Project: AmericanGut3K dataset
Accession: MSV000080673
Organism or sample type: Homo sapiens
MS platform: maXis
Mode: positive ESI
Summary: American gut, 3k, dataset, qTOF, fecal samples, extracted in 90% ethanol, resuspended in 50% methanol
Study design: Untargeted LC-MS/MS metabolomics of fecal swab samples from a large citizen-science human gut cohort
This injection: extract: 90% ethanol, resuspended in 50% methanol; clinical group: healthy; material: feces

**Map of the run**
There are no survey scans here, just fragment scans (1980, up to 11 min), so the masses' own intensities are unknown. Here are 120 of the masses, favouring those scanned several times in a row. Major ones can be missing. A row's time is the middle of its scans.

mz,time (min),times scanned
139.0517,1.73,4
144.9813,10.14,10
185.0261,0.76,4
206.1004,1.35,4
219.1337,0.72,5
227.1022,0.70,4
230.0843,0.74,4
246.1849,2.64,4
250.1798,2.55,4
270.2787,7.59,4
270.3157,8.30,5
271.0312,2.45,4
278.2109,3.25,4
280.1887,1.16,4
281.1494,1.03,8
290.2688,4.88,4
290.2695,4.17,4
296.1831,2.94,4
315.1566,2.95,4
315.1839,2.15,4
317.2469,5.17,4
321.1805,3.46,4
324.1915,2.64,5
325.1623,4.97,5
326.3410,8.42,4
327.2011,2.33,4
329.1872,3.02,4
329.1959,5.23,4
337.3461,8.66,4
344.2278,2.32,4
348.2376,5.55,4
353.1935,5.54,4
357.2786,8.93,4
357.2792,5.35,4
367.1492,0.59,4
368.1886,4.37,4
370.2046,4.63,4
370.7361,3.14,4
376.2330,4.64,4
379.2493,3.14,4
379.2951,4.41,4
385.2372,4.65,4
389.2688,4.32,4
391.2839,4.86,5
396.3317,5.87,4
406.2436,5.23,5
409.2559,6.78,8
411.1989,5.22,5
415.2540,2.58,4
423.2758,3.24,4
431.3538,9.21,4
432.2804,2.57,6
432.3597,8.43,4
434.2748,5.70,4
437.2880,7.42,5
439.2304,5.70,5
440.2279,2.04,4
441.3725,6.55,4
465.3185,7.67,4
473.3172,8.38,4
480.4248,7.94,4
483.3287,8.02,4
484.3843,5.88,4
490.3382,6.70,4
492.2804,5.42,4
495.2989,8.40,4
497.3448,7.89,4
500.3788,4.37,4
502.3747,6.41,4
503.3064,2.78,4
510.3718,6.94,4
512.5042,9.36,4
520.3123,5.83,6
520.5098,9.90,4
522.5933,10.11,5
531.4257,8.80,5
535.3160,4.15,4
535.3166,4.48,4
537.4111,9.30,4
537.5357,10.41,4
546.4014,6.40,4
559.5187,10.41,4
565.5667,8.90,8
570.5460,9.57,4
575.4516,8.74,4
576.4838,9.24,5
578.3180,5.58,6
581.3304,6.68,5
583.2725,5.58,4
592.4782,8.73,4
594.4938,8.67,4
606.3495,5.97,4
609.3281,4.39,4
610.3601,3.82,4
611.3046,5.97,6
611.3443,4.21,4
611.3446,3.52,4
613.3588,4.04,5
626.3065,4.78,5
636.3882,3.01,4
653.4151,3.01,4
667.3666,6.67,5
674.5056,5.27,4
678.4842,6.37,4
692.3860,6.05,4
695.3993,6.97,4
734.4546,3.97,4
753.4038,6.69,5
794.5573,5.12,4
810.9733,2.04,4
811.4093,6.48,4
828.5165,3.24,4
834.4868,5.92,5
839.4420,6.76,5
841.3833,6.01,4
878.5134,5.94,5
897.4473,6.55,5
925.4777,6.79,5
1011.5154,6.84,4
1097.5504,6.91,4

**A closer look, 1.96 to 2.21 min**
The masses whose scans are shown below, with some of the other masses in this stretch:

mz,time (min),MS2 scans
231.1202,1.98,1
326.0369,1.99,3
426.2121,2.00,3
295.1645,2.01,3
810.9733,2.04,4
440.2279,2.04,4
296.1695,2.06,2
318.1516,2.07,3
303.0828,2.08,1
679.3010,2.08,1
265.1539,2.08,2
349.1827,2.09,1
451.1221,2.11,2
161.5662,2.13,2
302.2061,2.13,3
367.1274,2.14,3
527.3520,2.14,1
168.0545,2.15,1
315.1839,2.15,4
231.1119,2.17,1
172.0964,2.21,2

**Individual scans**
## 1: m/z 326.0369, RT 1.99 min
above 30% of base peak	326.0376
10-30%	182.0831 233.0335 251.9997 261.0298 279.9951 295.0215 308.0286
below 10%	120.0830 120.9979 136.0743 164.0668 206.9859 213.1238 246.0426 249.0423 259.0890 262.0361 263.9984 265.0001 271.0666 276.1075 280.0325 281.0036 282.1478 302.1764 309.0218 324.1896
Likely Urothion, CSc1c(C(O)CO)sc2nc3nc(N)[nH]c(=O)c3nc12 (C11H11N5O3S2, [M+H]+).

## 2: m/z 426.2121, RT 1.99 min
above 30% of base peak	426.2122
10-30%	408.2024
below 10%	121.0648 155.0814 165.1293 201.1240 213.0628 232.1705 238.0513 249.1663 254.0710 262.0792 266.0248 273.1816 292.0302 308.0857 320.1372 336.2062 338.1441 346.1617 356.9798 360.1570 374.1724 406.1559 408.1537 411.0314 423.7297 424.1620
Ion C21H32NO8+, likely [M+H]+ of C21H31NO8; structure open.

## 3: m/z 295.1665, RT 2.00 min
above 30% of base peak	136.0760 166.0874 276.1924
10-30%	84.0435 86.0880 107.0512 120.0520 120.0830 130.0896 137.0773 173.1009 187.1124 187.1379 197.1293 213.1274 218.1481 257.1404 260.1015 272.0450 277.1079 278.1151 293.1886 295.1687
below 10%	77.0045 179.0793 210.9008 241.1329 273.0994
The ion is C15H23N2O4+. This scan alone may not settle the call.

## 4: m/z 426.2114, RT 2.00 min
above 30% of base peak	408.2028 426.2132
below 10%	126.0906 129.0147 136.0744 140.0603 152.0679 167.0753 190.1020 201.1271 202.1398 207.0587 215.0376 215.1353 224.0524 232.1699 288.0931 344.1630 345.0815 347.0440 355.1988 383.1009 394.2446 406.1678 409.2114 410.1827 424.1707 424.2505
Best ion formula, uncertain: C21H32NO8+. This scan alone may not settle the call.

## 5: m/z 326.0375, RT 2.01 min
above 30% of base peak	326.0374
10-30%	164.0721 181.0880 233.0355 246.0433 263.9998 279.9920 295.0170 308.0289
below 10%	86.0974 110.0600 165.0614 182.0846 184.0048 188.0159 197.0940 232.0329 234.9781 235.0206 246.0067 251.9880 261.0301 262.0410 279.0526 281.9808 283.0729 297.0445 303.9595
Likely Urothion, CSc1c(C(O)CO)sc2nc3nc(N)[nH]c(=O)c3nc12 (C11H11N5O3S2, [M+H]+).

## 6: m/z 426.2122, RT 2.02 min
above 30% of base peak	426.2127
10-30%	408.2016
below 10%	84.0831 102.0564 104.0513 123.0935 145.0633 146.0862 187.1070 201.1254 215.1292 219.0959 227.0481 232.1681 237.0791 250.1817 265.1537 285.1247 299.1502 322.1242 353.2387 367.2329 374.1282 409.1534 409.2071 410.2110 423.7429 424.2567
Best ion formula, uncertain: C21H32NO8+.

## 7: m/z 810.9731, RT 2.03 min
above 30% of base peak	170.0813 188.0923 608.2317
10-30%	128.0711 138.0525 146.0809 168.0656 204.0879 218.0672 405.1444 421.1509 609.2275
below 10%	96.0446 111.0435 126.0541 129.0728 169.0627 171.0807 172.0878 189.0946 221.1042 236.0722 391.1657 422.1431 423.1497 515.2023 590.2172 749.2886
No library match. No confident formula. Fragments with one fitting formula: 170.0813 C8H12NO3+, 168.0656 C8H10NO3+, 146.0809 C6H12NO3+, 128.0711 C6H10NO2+, 96.0446 C5H6NO+.

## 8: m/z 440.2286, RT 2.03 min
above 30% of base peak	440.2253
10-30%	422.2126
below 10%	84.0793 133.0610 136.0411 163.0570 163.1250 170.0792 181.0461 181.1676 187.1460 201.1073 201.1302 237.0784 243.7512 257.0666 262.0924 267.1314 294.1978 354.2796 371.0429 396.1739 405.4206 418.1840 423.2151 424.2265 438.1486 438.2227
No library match. No confident formula.

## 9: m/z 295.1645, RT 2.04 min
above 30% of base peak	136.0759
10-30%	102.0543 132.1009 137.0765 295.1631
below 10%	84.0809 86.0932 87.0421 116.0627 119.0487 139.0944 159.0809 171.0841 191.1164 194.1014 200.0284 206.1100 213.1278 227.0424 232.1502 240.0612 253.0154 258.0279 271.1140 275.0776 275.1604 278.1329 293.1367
Ion C15H23N2O4+, likely [M+H]+ of C15H22N2O4; structure open. Confidence 0.93. Likely class: Carboxylic acids and derivatives.
Peak assignments: 84.0809 C5H10N+; 102.0543 C4H8NO2+; 119.0487 C8H7O+; 132.1009 C6H14NO2+; 136.0759 C8H10NO+; 159.0809 C11H11O+; 191.1164 C11H15N2O+; 295.1631 C15H23N2O4+ (precursor)

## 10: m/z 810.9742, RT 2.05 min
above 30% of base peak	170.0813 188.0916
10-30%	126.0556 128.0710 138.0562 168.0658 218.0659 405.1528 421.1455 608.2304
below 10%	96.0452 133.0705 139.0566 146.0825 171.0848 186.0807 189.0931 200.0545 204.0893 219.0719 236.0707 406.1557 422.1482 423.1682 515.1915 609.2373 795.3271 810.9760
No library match. No confident formula. Fragments with one fitting formula: 170.0813 C8H12NO3+, 168.0658 C8H10NO3+, 128.0710 C6H10NO2+, 126.0556 C6H8NO2+.

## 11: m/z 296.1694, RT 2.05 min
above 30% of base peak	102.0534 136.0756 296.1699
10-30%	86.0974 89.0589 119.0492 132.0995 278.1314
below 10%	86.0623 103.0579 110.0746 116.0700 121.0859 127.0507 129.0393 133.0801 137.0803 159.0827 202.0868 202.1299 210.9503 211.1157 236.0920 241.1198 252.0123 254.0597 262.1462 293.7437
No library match. No confident formula. Fragments with one fitting formula: 136.0756 C8H10NO+, 116.0700 C5H10NO2+, 89.0589 C4H9O2+.

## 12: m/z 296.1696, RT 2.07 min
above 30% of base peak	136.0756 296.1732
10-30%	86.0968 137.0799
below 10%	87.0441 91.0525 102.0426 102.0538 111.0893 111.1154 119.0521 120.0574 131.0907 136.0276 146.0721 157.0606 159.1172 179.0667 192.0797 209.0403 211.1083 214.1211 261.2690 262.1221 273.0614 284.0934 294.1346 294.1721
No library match. Tentative formulas, best first: C12H26NO7+ 0.30; C16H26NO2S+ 0.08. Fragments with one fitting formula: 136.0756 C8H10NO+, 102.0538 C4H8NO2+, 86.0968 C5H12N+.

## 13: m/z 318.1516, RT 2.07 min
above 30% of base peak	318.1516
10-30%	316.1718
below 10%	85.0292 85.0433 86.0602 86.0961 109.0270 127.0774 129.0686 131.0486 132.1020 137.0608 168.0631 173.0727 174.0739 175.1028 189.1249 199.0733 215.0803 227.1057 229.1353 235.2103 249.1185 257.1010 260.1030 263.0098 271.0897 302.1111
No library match. No confident formula. Fragments with one fitting formula: 132.1020 C6H14NO2+, 86.0961 C5H12N+, 86.0602 C4H8NO+, 85.0292 C4H5O2+.

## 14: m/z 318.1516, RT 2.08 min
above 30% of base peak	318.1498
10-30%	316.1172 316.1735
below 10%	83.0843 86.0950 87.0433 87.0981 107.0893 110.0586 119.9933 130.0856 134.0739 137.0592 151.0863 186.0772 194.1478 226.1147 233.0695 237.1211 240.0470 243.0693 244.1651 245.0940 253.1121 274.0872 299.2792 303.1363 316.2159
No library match. No confident formula. Fragments with one fitting formula: 87.0433 C4H7O2+, 83.0843 C6H11+.

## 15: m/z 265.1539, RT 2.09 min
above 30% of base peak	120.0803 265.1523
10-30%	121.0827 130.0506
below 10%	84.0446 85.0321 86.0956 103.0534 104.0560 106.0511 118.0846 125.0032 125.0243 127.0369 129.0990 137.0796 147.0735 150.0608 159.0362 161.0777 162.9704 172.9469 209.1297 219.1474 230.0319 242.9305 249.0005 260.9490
The ion is C14H21N2O3+. This scan alone may not settle the call. Confidence 0.94.
Peak assignments: 86.0956 C5H12N+; 120.0803 C8H10N+; 219.1474 C13H19N2O+ (loss of CH2O2); 265.1523 C14H21N2O3+ (precursor)

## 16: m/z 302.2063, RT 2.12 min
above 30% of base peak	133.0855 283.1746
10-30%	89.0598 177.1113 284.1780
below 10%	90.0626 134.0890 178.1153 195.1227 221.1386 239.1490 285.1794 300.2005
Probably not a sample metabolite as such: magnesium adduct ion, MgC16H31O2Na+. Confidence 0.53.

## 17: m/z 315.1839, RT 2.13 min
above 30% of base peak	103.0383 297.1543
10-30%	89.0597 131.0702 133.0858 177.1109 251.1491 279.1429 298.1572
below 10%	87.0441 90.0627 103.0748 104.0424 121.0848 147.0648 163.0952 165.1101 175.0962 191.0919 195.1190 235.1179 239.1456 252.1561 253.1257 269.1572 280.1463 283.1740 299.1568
Probably not a sample metabolite as such: magnesium adduct ion, MgC15H31O3S+. Confidence 0.50.

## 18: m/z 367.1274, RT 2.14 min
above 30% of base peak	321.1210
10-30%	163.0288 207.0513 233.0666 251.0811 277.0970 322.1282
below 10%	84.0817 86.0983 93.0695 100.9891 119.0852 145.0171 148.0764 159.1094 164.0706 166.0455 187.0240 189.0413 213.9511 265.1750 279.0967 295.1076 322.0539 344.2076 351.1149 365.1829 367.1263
Ion C20H19N2O5+, likely [M+H]+ of C20H18N2O5; structure open. This scan alone may not settle the call. Confidence 0.73.
Peak assignments: 164.0706 C9H10NO2+; 207.0513 C10H9NO4+•; 233.0666 C12H11NO4+•; 251.0811 C15H11N2O2+; 277.0970 C17H13N2O2+ (loss of C3H6O3); 295.1076 C17H15N2O3+ (loss of C3H4O2); 321.1210 C19H17N2O3+ (loss of CH2O2); 322.1282 C19H18N2O3+•; 367.1263 C20H19N2O5+ (precursor)

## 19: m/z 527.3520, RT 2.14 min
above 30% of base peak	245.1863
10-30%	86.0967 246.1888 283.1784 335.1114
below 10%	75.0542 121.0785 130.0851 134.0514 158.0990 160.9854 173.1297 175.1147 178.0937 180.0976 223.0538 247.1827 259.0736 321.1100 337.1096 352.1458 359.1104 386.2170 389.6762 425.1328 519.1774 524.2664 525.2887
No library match. Tentative formulas, best first: C28H51N2O5S+ 0.12. Fragments with one fitting formula: 86.0967 C5H12N+.

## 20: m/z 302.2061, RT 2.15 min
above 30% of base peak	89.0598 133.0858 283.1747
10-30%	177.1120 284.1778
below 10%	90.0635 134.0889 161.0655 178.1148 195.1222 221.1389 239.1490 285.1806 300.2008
Probably not a sample metabolite as such: magnesium adduct ion, MgC16H31O2Na+. Confidence 0.53.

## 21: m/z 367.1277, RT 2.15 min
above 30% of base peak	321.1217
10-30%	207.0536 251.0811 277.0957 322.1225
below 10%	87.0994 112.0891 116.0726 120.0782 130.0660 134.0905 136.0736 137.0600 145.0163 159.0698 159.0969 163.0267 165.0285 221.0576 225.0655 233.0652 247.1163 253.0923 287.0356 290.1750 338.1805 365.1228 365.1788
Ion C20H19N2O5+, likely [M+H]+ of C20H18N2O5; structure open. This scan alone may not settle the call. Confidence 0.76.
Peak assignments: 137.0600 C8H9O2+; 165.0285 C7H5N2O3+; 207.0536 C13H7N2O+; 225.0655 C13H9N2O2+; 251.0811 C15H11N2O2+; 277.0957 C17H13N2O2+ (loss of C3H6O3); 321.1217 C19H17N2O3+ (loss of CH2O2)

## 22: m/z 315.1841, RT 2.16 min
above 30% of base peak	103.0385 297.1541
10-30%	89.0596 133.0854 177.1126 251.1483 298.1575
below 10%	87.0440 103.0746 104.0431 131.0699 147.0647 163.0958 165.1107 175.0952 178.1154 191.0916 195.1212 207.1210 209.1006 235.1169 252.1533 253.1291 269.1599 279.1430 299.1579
Probably not a sample metabolite as such: magnesium adduct ion, MgC15H31O3S+. Confidence 0.50.

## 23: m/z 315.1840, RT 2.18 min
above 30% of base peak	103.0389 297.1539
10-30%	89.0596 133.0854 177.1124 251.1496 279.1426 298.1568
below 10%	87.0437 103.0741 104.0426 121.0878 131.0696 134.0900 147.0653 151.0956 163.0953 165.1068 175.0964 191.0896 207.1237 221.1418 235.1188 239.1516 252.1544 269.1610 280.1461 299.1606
Probably not a sample metabolite as such: magnesium adduct ion, MgC15H31O3S+. Confidence 0.50.

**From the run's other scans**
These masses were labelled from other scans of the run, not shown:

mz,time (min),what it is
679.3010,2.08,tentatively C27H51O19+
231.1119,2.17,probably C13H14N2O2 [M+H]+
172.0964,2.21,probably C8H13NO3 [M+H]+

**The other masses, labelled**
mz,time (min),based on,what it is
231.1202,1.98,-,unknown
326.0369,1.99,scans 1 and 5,"likely Urothion, C11H11N5O3S2 [M+H]+"
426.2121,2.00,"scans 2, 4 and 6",probably C21H31NO8 [M+H]+
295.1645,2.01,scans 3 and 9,probably C15H22N2O4 [M+H]+
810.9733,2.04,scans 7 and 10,unknown
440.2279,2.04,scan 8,unknown
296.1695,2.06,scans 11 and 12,unknown
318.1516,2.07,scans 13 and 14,unknown
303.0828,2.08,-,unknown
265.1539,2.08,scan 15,probably C14H21N2O3+
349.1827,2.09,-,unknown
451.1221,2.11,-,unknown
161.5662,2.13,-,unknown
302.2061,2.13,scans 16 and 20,probably a magnesium adduct ion
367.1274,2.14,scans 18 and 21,probably C20H18N2O5 [M+H]+
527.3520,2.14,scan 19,unknown
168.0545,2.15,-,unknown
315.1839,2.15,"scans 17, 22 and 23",probably a magnesium adduct ion